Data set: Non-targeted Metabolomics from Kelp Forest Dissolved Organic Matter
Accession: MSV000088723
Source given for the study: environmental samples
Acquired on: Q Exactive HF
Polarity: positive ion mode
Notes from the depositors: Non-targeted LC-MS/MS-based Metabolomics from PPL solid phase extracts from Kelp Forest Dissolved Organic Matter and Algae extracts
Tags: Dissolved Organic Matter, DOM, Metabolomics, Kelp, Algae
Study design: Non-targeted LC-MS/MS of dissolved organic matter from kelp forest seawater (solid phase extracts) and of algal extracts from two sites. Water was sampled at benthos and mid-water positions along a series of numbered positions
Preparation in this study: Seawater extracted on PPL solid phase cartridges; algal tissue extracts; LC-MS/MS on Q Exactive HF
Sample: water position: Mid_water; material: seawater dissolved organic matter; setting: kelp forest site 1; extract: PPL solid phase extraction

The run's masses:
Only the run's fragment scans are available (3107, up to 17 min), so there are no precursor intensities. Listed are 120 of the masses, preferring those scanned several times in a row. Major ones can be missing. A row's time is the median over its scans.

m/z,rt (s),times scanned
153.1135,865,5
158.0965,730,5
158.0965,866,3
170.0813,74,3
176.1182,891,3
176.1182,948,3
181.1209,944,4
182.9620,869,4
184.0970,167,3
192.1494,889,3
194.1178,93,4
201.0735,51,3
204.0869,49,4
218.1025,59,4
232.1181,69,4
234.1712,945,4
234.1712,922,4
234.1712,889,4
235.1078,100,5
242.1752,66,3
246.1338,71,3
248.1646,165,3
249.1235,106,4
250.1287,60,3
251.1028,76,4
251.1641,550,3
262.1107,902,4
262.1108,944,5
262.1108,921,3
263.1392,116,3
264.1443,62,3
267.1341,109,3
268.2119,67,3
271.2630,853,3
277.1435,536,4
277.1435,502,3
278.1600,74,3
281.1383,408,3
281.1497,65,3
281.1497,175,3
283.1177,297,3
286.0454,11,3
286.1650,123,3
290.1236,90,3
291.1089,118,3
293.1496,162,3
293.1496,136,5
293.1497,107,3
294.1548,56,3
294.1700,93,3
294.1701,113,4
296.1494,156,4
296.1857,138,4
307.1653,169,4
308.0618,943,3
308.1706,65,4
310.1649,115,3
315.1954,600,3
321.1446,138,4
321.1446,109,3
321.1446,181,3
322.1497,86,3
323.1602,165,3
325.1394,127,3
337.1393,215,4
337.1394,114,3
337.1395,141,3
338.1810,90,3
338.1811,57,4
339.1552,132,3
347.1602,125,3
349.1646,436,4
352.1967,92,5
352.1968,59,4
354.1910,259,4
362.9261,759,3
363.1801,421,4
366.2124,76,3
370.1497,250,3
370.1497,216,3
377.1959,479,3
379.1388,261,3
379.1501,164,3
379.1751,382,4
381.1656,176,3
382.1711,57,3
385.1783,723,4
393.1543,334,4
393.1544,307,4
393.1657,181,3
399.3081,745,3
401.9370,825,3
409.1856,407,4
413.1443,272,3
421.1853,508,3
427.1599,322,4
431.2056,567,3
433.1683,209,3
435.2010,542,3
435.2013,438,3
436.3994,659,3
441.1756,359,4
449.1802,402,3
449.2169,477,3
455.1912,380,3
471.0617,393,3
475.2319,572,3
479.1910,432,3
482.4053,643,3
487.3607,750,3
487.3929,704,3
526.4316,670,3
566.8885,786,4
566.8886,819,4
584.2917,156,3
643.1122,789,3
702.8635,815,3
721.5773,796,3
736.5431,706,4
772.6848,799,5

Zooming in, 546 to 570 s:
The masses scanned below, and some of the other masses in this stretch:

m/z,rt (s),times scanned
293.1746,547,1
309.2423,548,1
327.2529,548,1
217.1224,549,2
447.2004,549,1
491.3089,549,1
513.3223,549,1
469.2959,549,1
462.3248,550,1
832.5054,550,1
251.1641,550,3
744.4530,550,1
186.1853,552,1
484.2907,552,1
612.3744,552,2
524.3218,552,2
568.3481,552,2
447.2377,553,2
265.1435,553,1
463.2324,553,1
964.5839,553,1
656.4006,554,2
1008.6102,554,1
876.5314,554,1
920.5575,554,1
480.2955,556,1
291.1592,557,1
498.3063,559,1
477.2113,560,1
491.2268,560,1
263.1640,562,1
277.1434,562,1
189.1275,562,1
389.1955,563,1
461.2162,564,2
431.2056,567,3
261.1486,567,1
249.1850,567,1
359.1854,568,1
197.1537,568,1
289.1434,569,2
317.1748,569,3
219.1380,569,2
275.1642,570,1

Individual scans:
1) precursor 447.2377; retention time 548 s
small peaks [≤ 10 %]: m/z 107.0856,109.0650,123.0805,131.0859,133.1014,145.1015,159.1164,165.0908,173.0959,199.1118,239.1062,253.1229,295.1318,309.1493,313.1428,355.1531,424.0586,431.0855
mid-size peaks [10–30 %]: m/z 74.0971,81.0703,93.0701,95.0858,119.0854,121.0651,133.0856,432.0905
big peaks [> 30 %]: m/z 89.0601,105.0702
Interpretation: Likely formula C25H34O7 ([M+H]+, ion C25H35O7+).
Assigned peaks:
81.0703 = C6H9+
93.0701 = C7H9+
95.0858 = C7H11+
105.0702 = C8H9+
107.0856 = C8H11+
109.0650 = C7H9O+
119.0854 = C9H11+
121.0651 = C8H9O+
123.0805 = C8H11O+
131.0859 = C10H11+
133.1014 = C10H13+
145.1015 = C11H13+
159.1164 = C12H15+
165.0908 = C10H13O2+
173.0959 = C12H13O+
199.1118 = C14H15O+
239.1062 = C16H15O2+
253.1229 = C17H17O2+
Possible structures for C25H34O7 [M+H]+ (probability):
CCOC1CC2C(C)=C(OC)C(=O)C3C2(C)C(CC2C(C)=CC(=O)C(OC(C)=O)C23C)O1: 0.08
Acetylstrophanthidin, CC(=O)OC1CCC2(C=O)C3CCC4(C)C(C5=CC(=O)OC5)CCC4(O)C3CCC2(O)C1: 0.04
not listed: 0.88

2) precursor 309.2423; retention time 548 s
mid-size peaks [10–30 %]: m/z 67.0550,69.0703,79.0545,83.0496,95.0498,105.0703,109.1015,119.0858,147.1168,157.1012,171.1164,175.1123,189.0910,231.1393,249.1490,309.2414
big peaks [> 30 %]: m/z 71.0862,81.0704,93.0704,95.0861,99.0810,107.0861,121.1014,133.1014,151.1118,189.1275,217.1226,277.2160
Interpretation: Likely formula C19H32O3 ([M+H]+, ion C19H33O3+).
Assigned peaks:
67.0550 = C5H7+
69.0703 = C5H9+
71.0862 = C5H11+
79.0545 = C6H7+
81.0704 = C6H9+
83.0496 = C5H7O+
93.0704 = C7H9+
95.0498 = C6H7O+
95.0861 = C7H11+
99.0810 = C6H11O+
105.0703 = C8H9+
107.0861 = C8H11+
109.1015 = C8H13+
119.0858 = C9H11+
121.1014 = C9H13+
133.1014 = C10H13+
147.1168 = C11H15+
151.1118 = C10H15O+
157.1012 = C12H13+
277.2160 = C18H29O2+
309.2414 = C19H33O3+ precursor

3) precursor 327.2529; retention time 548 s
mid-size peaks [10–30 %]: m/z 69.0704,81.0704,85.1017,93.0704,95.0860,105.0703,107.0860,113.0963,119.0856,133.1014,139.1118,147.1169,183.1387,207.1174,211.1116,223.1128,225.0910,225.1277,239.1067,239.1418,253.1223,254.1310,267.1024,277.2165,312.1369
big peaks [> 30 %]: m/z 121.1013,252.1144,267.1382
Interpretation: Likely formula C19H34O4 ([M+H]+, ion C19H35O4+).

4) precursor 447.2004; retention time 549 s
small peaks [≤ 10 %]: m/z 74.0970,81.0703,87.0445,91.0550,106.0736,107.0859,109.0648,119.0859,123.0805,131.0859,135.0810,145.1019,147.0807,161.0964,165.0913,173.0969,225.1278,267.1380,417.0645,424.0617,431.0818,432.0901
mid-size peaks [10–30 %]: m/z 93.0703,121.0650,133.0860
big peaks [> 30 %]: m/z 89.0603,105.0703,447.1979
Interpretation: Fragments with one fitting formula: 165.0913 C10H13O2+, 133.0860 C6H13O3+, 131.0859 C10H11+, 123.0805 C8H11O+, 121.0650 C8H9O+, 119.0859 C9H11+, 107.0859 C8H11+, 105.0703 C8H9+, 93.0703 C7H9+, 89.0603 C4H9O2+, 87.0445 C4H7O2+, 74.0970 C4H12N+. Often a marker: 89.0603 (polyethylene glycol unit); isomers are possible. Candidate ion formulas, none certain: C24H31O8+ 0.17.

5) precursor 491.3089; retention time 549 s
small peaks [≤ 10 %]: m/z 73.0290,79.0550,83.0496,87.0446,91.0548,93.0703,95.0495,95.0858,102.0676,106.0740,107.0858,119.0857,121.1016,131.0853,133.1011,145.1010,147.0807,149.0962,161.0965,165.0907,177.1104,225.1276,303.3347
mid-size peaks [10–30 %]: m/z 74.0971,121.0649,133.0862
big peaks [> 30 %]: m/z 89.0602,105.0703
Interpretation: Fragments with one fitting formula: 133.0862 C6H13O3+, 121.0649 C8H9O+, 105.0703 C8H9+, 93.0703 C7H9+, 89.0602 C4H9O2+, 87.0446 C4H7O2+. Often a marker: 133.0862 (polyethylene glycol unit), 89.0602 (polyethylene glycol unit); isomers are possible.

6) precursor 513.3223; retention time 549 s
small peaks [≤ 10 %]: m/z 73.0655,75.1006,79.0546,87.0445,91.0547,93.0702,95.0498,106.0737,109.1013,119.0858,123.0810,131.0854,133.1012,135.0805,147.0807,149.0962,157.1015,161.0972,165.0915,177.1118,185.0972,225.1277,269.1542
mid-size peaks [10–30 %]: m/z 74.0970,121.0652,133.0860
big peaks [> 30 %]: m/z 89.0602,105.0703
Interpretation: Fragments with one fitting formula: 165.0915 C10H13O2+, 133.0860 C6H13O3+, 131.0854 C10H11+, 121.0652 C8H9O+, 105.0703 C8H9+, 89.0602 C4H9O2+, 87.0445 C4H7O2+, 74.0970 C4H12N+. Often a marker: 133.0860 (polyethylene glycol unit), 89.0602 (polyethylene glycol unit); isomers are possible.

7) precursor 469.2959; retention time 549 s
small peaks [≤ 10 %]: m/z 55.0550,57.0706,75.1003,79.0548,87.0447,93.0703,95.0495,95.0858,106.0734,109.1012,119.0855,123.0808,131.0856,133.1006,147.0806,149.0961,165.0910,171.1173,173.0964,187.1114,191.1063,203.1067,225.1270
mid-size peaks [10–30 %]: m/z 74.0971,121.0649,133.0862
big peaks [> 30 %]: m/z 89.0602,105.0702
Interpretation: Fragments with one fitting formula: 149.0961 C10H13O+, 133.0862 C6H13O3+, 131.0856 C10H11+, 121.0649 C8H9O+, 119.0855 C9H11+, 105.0702 C8H9+, 95.0495 C6H7O+, 93.0703 C7H9+, 89.0602 C4H9O2+, 79.0548 C6H7+. Often a marker: 89.0602 (polyethylene glycol unit); isomers are possible.

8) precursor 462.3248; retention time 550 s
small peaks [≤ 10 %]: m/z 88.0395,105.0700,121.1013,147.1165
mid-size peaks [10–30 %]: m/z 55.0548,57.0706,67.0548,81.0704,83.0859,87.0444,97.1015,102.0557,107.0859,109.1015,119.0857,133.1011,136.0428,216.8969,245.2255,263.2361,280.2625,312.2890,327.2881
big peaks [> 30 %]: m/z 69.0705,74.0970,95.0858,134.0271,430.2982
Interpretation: Likely formula C24H47NO5S ([M+H]+, ion C24H48NO5S+).
Assigned peaks:
55.0548 = C4H7+
57.0706 = C4H9+
67.0548 = C5H7+
69.0705 = C5H9+
74.0970 = C4H12N+
81.0704 = C6H9+
83.0859 = C6H11+
87.0444 = C4H7O2+
88.0395 = C3H6NO2+
95.0858 = C7H11+
97.1015 = C7H13+
102.0557 = C4H8NO2+
105.0700 = C8H9+
107.0859 = C8H11+
109.1015 = C8H13+
119.0857 = C9H11+
121.1013 = C9H13+
133.1011 = C10H13+
134.0271 = C4H8NO2S+
136.0428 = C4H10NO2S+
147.1165 = C11H15+
430.2982 = C23H44NO4S+

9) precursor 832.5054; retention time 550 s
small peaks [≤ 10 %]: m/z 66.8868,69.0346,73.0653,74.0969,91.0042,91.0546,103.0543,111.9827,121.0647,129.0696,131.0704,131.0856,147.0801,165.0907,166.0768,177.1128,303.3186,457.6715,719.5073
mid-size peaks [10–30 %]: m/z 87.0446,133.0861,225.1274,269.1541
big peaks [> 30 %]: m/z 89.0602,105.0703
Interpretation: Likely formula C42H70O15 ([M+NH4]+, ion C42H74NO15+).
Assigned peaks:
87.0446 = C4H7O2+
89.0602 = C4H9O2+
105.0703 = C8H9+
121.0647 = C8H9O+
131.0856 = C10H11+
133.0861 = C6H13O3+
147.0801 = C10H11O+
165.0907 = C10H13O2+
177.1128 = C8H17O4+
225.1274 = C16H17O+
269.1541 = C18H21O2+

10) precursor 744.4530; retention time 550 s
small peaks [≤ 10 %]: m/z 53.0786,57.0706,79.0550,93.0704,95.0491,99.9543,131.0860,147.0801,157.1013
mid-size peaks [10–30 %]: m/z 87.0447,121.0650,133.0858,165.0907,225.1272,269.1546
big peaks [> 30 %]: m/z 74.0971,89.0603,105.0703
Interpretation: Tentative composition C38H66NO13+.
Assigned peaks:
57.0706 = C4H9+
79.0550 = C6H7+
87.0447 = C4H7O2+
89.0603 = C4H9O2+
93.0704 = C7H9+
95.0491 = C6H7O+
105.0703 = C8H9+
121.0650 = C8H9O+
133.0858 = C6H13O3+
147.0801 = C10H11O+
157.1013 = C12H13+
165.0907 = C10H13O2+
225.1272 = C16H17O+
269.1546 = C18H21O2+

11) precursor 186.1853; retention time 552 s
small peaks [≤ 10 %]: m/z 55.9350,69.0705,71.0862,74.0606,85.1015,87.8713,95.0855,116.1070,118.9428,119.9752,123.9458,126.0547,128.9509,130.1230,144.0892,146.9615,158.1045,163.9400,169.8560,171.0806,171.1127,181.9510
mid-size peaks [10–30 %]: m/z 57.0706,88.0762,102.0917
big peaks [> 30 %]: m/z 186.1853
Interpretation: Likely undecanamide, CCCCCCCCCCC(N)=O or a close isomer (C11H23NO, [M+H]+).
Assigned peaks:
57.0706 = C4H9+
69.0705 = C5H9+
71.0862 = C5H11+
74.0606 = C3H8NO+
85.1015 = C6H13+
88.0762 = C4H10NO+
95.0855 = C7H11+
102.0917 = C5H12NO+
116.1070 = C6H14NO+
130.1230 = C7H16NO+
186.1853 = C11H24NO+ precursor

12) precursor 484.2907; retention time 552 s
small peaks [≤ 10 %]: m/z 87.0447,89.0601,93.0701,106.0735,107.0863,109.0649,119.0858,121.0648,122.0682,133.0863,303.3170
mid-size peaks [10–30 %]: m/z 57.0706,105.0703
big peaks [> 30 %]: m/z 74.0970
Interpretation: Candidate ion formulas, none certain: C25H42NO8+ 0.75. Under C25H42NO8+: assigned product ions: 121.0648 C8H9O+, 105.0703 C8H9+, 89.0601 C4H9O2+, 57.0706 C4H9+.

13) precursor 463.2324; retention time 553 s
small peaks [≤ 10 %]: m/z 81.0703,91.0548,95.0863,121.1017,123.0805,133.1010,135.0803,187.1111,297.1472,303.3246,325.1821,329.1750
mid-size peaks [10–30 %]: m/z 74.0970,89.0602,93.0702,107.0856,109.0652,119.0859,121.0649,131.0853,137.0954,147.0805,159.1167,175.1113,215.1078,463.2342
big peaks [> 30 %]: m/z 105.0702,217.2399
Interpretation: Tentative composition C25H35O8+.
Assigned peaks:
81.0703 = C6H9+
89.0602 = C4H9O2+
91.0548 = C7H7+
93.0702 = C7H9+
95.0863 = C7H11+
105.0702 = C8H9+
107.0856 = C8H11+
109.0652 = C7H9O+
119.0859 = C9H11+
121.0649 = C8H9O+
121.1017 = C9H13+
123.0805 = C8H11O+
131.0853 = C10H11+
133.1010 = C10H13+
135.0803 = C9H11O+
137.0954 = C9H13O+
147.0805 = C10H11O+
159.1167 = C12H15+
175.1113 = C12H15O+
187.1111 = C13H15O+
215.1078 = C14H15O2+
329.1750 = C20H25O4+
463.2342 = C25H35O8+ precursor

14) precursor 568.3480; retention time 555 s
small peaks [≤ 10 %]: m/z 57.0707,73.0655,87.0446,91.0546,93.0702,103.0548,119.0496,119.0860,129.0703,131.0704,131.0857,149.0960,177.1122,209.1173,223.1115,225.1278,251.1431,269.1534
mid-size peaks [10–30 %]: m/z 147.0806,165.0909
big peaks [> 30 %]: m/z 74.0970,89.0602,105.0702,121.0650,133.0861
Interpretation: Ion formula C30H50NO9+; adduct and structure open.
Assigned peaks:
57.0707 = C4H9+
87.0446 = C4H7O2+
89.0602 = C4H9O2+
91.0546 = C7H7+
93.0702 = C7H9+
105.0702 = C8H9+
119.0496 = C8H7O+
121.0650 = C8H9O+
131.0857 = C10H11+
133.0861 = C6H13O3+
147.0806 = C10H11O+
149.0960 = C10H13O+
165.0909 = C10H13O2+
177.1122 = C8H17O4+
223.1115 = C16H15O+
269.1534 = C18H21O2+

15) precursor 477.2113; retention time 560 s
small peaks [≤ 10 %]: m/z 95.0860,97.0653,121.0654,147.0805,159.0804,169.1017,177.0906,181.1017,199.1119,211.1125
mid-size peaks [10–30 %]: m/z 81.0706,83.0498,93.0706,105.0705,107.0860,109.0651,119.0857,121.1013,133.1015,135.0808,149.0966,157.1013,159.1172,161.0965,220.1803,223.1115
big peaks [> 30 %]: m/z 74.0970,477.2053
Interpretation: Fragments with one fitting formula: 169.1017 C13H13+, 159.1172 C12H15+, 157.1013 C12H13+, 149.0966 C10H13O+, 135.0808 C9H11O+, 133.1015 C10H13+, 121.1013 C9H13+, 121.0654 C8H9O+, 119.0857 C9H11+, 109.0651 C7H9O+, 107.0860 C8H11+, 105.0705 C8H9+, 97.0653 C6H9O+, 95.0860 C7H11+, 83.0498 C5H7O+, 74.0970 C4H12N+.

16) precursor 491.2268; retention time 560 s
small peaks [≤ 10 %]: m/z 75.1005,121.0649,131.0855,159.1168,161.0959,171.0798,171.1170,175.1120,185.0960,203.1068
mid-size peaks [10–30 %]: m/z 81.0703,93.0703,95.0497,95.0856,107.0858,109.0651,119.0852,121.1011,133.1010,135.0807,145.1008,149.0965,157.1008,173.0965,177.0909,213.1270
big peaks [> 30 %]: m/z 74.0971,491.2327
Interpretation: Fragments with one fitting formula: 171.1170 C13H15+, 161.0959 C11H13O+, 159.1168 C12H15+, 149.0965 C10H13O+, 135.0807 C9H11O+, 133.1010 C10H13+, 131.0855 C10H11+, 121.1011 C9H13+, 121.0649 C8H9O+, 119.0852 C9H11+, 109.0651 C7H9O+, 107.0858 C8H11+, 95.0856 C7H11+, 95.0497 C6H7O+, 93.0703 C7H9+, 81.0703 C6H9+.

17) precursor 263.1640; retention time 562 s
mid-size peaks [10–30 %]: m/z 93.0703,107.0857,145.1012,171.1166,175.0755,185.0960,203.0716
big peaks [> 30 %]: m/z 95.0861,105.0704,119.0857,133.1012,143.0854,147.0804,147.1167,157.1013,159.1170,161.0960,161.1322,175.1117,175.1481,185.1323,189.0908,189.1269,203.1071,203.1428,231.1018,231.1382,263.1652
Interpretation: Level 3: related to the [M+H]+ ion of Damsin, C=C1C(=O)OC2C1CCC(C)C1CCC(=O)C12C, with +CH2 (+14.0157 Da). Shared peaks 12, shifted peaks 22. Formula C16H22O3, [M+H]+. The formula is firmer than the structure.
Assigned peaks:
93.0703 = C7H9+
95.0861 = C7H11+
105.0704 = C8H9+
107.0857 = C8H11+
119.0857 = C9H11+
133.1012 = C10H13+
143.0854 = C11H11+
145.1012 = C11H13+
147.0804 = C10H11O+
147.1167 = C11H15+
157.1013 = C12H13+
159.1170 = C12H15+
161.0960 = C11H13O+
161.1322 = C12H17+
171.1166 = C13H15+
175.0755 = C11H11O2+
175.1117 = C12H15O+
175.1481 = C13H19+
185.0960 = C13H13O+
185.1323 = C14H17+
189.0908 = C12H13O2+
189.1269 = C13H17O+
203.1071 = C13H15O2+
203.1428 = C14H19O+
231.1382 = C15H19O2+
263.1652 = C16H23O3+ precursor

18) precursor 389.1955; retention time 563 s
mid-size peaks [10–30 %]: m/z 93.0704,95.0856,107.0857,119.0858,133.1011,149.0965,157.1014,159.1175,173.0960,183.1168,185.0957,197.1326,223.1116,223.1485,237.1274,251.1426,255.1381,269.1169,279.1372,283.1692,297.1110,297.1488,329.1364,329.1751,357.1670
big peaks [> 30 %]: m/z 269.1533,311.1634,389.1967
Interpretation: Ion formula C22H29O6+; adduct and structure open.
Assigned peaks:
93.0704 = C7H9+
95.0856 = C7H11+
107.0857 = C8H11+
119.0858 = C9H11+
133.1011 = C10H13+
149.0965 = C10H13O+
157.1014 = C12H13+
159.1175 = C12H15+
173.0960 = C12H13O+
183.1168 = C14H15+
185.0957 = C13H13O+
197.1326 = C15H17+
223.1116 = C16H15O+
223.1485 = C17H19+
237.1274 = C17H17O+
251.1426 = C18H19O+
255.1381 = C17H19O2+
269.1169 = C17H17O3+
269.1533 = C18H21O2+
283.1692 = C19H23O2+
297.1488 = C19H21O3+
329.1751 = C20H25O4+
389.1967 = C22H29O6+ precursor

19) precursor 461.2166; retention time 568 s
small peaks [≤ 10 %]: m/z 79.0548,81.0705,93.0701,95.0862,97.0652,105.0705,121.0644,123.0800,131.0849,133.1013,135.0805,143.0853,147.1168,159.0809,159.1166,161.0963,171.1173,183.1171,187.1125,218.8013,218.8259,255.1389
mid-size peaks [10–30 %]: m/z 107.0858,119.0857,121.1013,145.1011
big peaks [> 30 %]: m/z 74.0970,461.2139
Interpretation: Fragments with one fitting formula: 171.1173 C13H15+, 159.1166 C12H15+, 147.1168 C11H15+, 145.1011 C11H13+, 143.0853 C11H11+, 135.0805 C9H11O+, 133.1013 C10H13+, 121.1013 C9H13+, 119.0857 C9H11+, 107.0858 C8H11+, 105.0705 C8H9+, 97.0652 C6H9O+, 93.0701 C7H9+, 81.0705 C6H9+, 79.0548 C6H7+, 74.0970 C4H12N+.

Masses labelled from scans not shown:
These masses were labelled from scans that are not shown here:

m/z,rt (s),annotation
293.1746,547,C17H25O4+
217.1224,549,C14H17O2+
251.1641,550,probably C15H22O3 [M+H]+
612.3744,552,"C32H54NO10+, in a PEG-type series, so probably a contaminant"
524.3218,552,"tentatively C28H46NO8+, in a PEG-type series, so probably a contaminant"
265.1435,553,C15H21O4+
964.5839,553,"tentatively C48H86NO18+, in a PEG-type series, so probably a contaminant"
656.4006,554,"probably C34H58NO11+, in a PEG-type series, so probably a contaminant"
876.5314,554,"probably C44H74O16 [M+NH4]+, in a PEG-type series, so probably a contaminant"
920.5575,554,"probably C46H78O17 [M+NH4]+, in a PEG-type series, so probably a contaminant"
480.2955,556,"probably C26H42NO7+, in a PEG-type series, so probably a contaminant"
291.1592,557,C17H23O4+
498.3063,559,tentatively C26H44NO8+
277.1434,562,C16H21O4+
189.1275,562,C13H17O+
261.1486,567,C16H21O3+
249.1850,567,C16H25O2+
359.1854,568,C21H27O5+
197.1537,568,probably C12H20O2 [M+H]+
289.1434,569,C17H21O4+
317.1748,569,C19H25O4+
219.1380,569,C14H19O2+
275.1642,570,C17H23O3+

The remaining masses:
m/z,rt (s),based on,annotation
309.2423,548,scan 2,probably C19H32O3 [M+H]+
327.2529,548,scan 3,probably C19H34O4 [M+H]+
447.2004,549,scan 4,unlabelled
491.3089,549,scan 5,unlabelled
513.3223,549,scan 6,unlabelled
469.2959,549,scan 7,unlabelled
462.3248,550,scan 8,probably C24H47NO5S [M+H]+
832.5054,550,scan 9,"probably C42H70O15 [M+NH4]+, in a PEG-type series, so probably a contaminant"
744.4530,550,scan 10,tentatively C38H66NO13+
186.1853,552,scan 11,"likely undecanamide or an isomer, C11H23NO [M+H]+"
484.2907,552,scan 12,unlabelled
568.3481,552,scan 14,"C30H50NO9+, in a PEG-type series, so probably a contaminant"
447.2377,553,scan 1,probably C25H34O7 [M+H]+
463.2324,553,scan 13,tentatively C25H35O8+
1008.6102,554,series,"likely an ethoxylated polymer, one of a series with steps of C2H4O"
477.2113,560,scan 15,unlabelled
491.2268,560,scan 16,unlabelled
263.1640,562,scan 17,probably C16H22O3 [M+H]+
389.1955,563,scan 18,C22H29O6+
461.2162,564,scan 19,unlabelled
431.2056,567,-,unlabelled